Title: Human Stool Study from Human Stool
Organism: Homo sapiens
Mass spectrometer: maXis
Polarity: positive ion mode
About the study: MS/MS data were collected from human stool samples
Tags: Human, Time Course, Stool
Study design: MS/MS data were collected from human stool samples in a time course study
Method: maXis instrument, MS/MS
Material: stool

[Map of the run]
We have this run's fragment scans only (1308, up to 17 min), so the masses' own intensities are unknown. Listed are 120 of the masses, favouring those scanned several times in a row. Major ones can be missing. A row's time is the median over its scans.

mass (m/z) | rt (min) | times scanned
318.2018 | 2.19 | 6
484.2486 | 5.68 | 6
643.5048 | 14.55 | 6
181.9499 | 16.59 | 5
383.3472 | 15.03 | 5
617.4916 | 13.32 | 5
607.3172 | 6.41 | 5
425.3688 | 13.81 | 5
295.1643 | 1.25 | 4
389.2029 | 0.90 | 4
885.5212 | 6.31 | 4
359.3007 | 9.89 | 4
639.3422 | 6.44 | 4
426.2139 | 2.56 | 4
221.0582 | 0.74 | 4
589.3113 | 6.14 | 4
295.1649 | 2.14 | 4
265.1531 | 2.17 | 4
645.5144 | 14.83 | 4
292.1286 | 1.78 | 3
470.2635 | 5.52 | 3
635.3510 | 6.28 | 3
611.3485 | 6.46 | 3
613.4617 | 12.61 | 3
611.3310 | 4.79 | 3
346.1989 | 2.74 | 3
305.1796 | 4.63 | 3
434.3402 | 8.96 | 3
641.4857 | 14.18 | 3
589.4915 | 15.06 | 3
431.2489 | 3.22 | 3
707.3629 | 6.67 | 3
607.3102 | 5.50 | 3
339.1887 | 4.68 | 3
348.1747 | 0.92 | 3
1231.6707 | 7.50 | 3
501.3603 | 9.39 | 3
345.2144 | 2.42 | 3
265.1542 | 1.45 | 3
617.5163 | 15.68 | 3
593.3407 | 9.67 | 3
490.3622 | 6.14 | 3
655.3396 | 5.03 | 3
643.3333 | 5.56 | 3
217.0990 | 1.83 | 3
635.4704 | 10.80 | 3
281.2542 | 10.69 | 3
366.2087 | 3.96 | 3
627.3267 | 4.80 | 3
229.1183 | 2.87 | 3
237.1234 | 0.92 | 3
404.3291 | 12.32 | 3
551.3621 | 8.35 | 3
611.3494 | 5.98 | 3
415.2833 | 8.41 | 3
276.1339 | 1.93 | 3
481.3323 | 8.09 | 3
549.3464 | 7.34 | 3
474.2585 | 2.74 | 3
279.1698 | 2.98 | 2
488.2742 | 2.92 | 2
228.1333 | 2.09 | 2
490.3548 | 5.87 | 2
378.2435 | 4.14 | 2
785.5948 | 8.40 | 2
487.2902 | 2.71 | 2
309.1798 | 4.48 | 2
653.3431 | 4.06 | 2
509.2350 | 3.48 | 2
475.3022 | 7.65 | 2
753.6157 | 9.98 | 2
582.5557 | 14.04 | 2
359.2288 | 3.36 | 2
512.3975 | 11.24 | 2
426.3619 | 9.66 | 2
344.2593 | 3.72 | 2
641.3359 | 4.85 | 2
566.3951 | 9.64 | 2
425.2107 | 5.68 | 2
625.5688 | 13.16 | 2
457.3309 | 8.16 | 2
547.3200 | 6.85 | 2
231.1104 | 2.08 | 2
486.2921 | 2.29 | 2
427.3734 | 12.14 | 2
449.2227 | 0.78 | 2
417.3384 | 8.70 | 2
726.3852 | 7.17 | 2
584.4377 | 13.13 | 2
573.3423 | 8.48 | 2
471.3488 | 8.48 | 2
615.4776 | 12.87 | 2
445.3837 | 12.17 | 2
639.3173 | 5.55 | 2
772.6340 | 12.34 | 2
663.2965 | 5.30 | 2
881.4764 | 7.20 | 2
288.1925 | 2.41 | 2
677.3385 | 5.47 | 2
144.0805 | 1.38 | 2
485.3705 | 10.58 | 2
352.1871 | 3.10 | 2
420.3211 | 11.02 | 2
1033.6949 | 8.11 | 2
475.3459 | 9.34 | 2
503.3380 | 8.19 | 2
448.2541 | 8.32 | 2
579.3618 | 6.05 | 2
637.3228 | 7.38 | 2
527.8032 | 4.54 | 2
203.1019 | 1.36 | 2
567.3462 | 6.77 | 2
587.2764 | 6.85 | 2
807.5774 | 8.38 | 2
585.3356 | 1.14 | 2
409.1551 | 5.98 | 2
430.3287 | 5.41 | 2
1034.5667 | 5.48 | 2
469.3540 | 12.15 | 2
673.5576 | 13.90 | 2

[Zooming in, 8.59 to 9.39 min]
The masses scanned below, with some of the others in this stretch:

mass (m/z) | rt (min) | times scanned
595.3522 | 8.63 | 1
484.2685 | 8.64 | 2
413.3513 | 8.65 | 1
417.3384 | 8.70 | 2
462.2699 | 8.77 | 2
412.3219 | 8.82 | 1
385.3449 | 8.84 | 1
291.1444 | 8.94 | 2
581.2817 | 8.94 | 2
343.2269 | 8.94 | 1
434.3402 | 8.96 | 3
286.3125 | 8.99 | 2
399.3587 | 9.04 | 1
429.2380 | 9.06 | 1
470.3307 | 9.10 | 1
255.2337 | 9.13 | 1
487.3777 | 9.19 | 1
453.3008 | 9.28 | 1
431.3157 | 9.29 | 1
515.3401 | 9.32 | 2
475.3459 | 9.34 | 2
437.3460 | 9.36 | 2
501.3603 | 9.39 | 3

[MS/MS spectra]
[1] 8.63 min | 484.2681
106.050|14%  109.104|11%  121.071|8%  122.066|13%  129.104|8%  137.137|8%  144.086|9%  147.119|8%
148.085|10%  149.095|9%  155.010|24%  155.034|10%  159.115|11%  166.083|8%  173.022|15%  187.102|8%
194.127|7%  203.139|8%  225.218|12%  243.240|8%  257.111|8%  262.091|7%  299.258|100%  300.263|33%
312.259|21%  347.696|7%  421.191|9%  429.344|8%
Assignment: Probably LPS 15:0, C21H42NO9P, as [M+H]+. (p = 0.76)

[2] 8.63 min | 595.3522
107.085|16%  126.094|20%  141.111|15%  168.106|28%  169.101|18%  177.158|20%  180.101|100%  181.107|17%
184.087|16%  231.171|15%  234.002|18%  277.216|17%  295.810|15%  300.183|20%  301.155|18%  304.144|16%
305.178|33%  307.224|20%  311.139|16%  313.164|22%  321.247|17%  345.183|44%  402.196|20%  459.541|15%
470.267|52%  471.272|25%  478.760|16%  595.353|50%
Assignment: No annotation.

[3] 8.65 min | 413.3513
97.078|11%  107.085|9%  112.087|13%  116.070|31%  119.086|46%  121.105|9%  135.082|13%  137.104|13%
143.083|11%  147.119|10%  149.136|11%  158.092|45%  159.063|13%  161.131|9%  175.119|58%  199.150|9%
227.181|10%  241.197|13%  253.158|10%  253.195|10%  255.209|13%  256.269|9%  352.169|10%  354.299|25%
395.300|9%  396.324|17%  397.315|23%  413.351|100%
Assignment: Precursor loses NH3 to 396.324. Ion formula probably C22H45N4O3+. (p = 0.63) Likely class: Carboxylic acids and derivatives.

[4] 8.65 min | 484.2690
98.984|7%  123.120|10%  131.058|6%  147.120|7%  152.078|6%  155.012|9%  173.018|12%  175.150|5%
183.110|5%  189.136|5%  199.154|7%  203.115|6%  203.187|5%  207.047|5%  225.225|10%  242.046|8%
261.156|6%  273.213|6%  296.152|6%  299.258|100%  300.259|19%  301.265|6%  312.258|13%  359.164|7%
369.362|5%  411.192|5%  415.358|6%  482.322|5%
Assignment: Ion formula probably C21H43NO9P+. (p = 0.62)

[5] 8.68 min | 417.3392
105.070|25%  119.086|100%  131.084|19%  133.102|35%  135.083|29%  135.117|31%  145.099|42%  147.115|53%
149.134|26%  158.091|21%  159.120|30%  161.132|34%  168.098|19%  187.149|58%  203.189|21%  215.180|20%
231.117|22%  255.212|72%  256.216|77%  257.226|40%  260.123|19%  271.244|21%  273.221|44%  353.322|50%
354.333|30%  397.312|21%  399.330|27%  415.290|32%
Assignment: Precursor loses H2O to 399.330, CH2O2 + H2O to 353.322. Ion formula probably C27H45O3+. (p = 0.84)

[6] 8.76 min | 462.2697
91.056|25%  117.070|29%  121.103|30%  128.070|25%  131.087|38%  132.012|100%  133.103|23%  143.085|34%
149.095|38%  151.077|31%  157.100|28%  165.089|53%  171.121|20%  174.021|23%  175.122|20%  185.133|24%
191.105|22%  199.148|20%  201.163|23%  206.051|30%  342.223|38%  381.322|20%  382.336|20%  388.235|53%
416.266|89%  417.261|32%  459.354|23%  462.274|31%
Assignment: Precursor loses CH2O2 to 416.266. Small ions: 121.103 C9H13+.

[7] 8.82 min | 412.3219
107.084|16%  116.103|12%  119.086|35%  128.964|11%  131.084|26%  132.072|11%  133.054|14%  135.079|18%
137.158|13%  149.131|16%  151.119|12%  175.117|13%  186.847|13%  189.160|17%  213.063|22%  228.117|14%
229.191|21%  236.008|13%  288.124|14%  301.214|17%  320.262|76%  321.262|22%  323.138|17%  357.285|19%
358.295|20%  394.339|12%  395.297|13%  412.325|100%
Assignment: Precursor loses NH3 to 395.297, C3H9NO2 to 321.262. Ion formula probably C27H42NO2+. Much of the strong signal is not assigned to this ion.

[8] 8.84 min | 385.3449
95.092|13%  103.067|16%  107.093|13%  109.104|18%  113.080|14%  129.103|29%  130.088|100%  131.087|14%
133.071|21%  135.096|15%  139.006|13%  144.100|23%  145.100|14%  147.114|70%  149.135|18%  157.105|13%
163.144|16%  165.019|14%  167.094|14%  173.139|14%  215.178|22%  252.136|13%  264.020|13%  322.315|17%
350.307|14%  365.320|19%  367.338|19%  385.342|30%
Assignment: Precursor loses H2O to 367.338, H2O + NH3 to 350.307. [M+H]+ of C22H44N2O3; a weak lead is Lys-C16:0, CCCCCCCCCCCCCCCC(=O)NC(CCCCN)C(=O)O or something close to it.

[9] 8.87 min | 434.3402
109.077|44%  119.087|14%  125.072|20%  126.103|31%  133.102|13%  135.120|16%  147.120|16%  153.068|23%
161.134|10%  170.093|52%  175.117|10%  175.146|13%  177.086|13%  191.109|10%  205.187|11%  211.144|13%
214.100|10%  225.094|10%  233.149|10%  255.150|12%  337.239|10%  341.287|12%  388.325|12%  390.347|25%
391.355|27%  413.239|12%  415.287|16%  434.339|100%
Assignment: Not annotated.

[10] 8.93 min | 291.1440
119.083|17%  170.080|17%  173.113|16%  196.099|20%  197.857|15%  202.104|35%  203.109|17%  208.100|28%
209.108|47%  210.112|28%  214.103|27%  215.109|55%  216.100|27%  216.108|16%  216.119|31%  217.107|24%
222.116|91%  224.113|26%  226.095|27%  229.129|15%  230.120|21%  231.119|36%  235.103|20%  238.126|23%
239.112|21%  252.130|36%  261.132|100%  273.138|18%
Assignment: Precursor loses CH2O to 261.132.

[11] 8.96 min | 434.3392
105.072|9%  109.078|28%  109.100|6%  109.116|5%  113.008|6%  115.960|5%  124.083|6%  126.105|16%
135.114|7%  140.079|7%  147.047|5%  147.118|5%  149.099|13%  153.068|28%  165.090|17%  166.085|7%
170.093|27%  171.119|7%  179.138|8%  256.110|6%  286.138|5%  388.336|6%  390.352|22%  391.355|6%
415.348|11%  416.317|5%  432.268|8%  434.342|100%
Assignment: Precursor loses CO2 to 390.352, CH2O2 to 388.336.

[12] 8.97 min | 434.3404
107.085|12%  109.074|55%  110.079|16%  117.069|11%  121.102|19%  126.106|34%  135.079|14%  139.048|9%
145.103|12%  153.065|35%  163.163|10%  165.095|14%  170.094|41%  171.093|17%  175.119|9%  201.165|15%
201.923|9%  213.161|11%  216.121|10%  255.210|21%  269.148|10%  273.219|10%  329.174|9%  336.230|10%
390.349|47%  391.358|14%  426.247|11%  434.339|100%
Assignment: Precursor loses CO2 to 390.349. Small ions: 121.102 C9H13+.

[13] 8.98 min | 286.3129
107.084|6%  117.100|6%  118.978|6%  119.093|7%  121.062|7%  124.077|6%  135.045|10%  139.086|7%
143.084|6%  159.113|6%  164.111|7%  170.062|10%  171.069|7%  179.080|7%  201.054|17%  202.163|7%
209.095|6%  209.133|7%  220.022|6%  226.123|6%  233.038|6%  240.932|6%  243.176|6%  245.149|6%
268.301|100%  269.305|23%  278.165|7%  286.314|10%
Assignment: Precursor loses H2O to 268.301. Ion formula probably C18H40NO+. This scan alone may not settle the call. (p = 0.76)

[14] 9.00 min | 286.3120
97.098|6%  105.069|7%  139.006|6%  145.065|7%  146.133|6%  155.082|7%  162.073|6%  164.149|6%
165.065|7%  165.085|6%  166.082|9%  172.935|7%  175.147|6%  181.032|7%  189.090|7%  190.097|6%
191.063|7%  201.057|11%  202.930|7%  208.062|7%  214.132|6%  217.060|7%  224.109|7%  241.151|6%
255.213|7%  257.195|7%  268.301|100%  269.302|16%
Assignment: Precursor loses H2O to 268.301. Tentatively the lipid SPB 18:0;O (C18H39NO, [M+H]+). (p = 0.59)

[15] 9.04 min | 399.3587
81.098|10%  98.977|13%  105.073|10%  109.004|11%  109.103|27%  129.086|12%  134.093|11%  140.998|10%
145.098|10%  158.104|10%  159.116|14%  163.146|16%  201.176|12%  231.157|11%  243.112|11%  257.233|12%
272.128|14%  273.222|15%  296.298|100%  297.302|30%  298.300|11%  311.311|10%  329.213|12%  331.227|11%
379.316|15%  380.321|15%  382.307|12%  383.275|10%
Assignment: Ion formula probably C23H47N2O3+.

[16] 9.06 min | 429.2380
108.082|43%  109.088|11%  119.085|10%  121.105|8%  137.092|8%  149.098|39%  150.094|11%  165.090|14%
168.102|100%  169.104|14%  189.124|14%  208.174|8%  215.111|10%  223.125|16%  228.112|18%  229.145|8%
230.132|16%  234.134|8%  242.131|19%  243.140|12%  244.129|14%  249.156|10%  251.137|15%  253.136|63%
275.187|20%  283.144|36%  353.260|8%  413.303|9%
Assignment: Small ions: 108.082 C7H10N+.

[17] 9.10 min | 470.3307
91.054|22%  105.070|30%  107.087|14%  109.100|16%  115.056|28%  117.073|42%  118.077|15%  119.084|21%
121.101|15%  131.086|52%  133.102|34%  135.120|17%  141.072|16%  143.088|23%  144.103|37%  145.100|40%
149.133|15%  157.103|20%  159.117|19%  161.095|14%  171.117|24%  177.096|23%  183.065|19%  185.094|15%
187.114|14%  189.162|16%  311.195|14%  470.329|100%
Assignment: Small ions: 107.087 C8H11+. Candidate ion formulas, none certain: C26H48NO4S+ 0.39.

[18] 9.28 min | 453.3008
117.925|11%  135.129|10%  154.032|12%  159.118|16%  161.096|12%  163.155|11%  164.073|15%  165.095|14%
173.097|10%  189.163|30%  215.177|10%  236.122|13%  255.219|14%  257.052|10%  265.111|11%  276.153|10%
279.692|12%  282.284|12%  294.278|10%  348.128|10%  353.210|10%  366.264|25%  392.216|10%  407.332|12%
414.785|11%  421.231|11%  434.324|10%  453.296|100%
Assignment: Ion formula probably C27H42NaO4+. This ion alone may not settle the call.

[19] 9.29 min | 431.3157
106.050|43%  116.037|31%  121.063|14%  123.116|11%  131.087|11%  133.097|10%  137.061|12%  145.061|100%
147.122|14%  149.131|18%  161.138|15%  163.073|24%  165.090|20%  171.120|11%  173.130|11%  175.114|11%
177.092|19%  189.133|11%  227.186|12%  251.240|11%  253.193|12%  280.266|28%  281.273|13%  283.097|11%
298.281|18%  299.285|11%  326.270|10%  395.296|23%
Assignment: Precursor loses 2 H2O to 395.296. Ion formula probably C27H43O4+. This scan alone may not settle the call. Much of the strong signal is not assigned to this ion.

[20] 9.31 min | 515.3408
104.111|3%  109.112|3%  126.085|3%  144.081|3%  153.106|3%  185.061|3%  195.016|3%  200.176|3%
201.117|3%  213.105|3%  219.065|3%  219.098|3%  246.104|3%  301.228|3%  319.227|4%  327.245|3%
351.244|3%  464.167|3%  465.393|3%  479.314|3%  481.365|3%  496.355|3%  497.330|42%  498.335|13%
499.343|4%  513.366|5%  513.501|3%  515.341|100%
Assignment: Precursor loses H2O to 497.330.

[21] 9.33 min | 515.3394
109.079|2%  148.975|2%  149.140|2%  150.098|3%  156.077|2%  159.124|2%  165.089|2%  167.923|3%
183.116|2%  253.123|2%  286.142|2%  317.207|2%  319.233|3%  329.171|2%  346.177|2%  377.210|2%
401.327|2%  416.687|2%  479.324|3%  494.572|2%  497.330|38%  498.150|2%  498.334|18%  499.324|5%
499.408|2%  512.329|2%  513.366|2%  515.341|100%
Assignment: Precursor loses H2O to 497.330. Ion formula probably C29H48NaO6+. This scan alone may not settle the call. (p = 0.73)

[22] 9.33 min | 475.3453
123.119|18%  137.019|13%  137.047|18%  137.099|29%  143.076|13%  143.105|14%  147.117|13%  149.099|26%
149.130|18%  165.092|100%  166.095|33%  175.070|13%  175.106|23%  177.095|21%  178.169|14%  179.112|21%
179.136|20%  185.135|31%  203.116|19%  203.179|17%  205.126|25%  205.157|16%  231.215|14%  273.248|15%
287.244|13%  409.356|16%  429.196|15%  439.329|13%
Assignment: Ion formula probably C29H47O5+. This scan alone may not settle the call. Much of the strong signal is not assigned to this ion.

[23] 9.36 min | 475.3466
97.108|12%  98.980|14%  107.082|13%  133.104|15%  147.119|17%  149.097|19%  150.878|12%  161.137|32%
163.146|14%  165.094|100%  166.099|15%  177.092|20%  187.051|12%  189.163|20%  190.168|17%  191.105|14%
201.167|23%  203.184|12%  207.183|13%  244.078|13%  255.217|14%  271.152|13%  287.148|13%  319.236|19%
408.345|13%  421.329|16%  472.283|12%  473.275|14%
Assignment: Ion formula probably C29H47O5+. This scan alone may not settle the call. Much of the strong signal is not assigned to this ion.

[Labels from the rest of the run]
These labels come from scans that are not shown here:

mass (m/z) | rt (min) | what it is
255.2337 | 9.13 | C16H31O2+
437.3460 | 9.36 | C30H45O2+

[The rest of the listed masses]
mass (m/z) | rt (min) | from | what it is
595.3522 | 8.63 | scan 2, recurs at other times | unknown (perhaps background, or a peak's tail)
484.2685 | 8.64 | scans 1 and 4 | likely LPS 15:0, C21H42NO9P [M+H]+
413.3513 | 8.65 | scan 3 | tentatively C22H45N4O3+
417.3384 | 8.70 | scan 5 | tentatively C27H45O3+
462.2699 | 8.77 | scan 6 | unknown
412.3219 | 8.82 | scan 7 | tentatively C27H42NO2+ (the spectrum may be mixed)
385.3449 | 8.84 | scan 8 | tentatively Lys-C16:0 or an isomer, C22H44N2O3 [M+H]+
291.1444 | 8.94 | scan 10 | unknown
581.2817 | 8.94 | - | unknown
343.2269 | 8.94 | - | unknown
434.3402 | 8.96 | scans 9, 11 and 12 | unknown
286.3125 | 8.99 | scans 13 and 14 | tentatively SPB 18:0;O, C18H39NO [M+H]+
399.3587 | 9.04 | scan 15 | tentatively C23H47N2O3+
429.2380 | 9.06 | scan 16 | unknown
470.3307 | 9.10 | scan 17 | unknown
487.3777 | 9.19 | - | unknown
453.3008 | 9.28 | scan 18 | tentatively C27H42NaO4+
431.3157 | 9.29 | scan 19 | tentatively C27H43O4+ (the spectrum may be mixed)
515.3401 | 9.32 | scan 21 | tentatively C29H48NaO6+
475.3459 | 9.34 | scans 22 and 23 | tentatively C29H47O5+ (the spectrum may be mixed)
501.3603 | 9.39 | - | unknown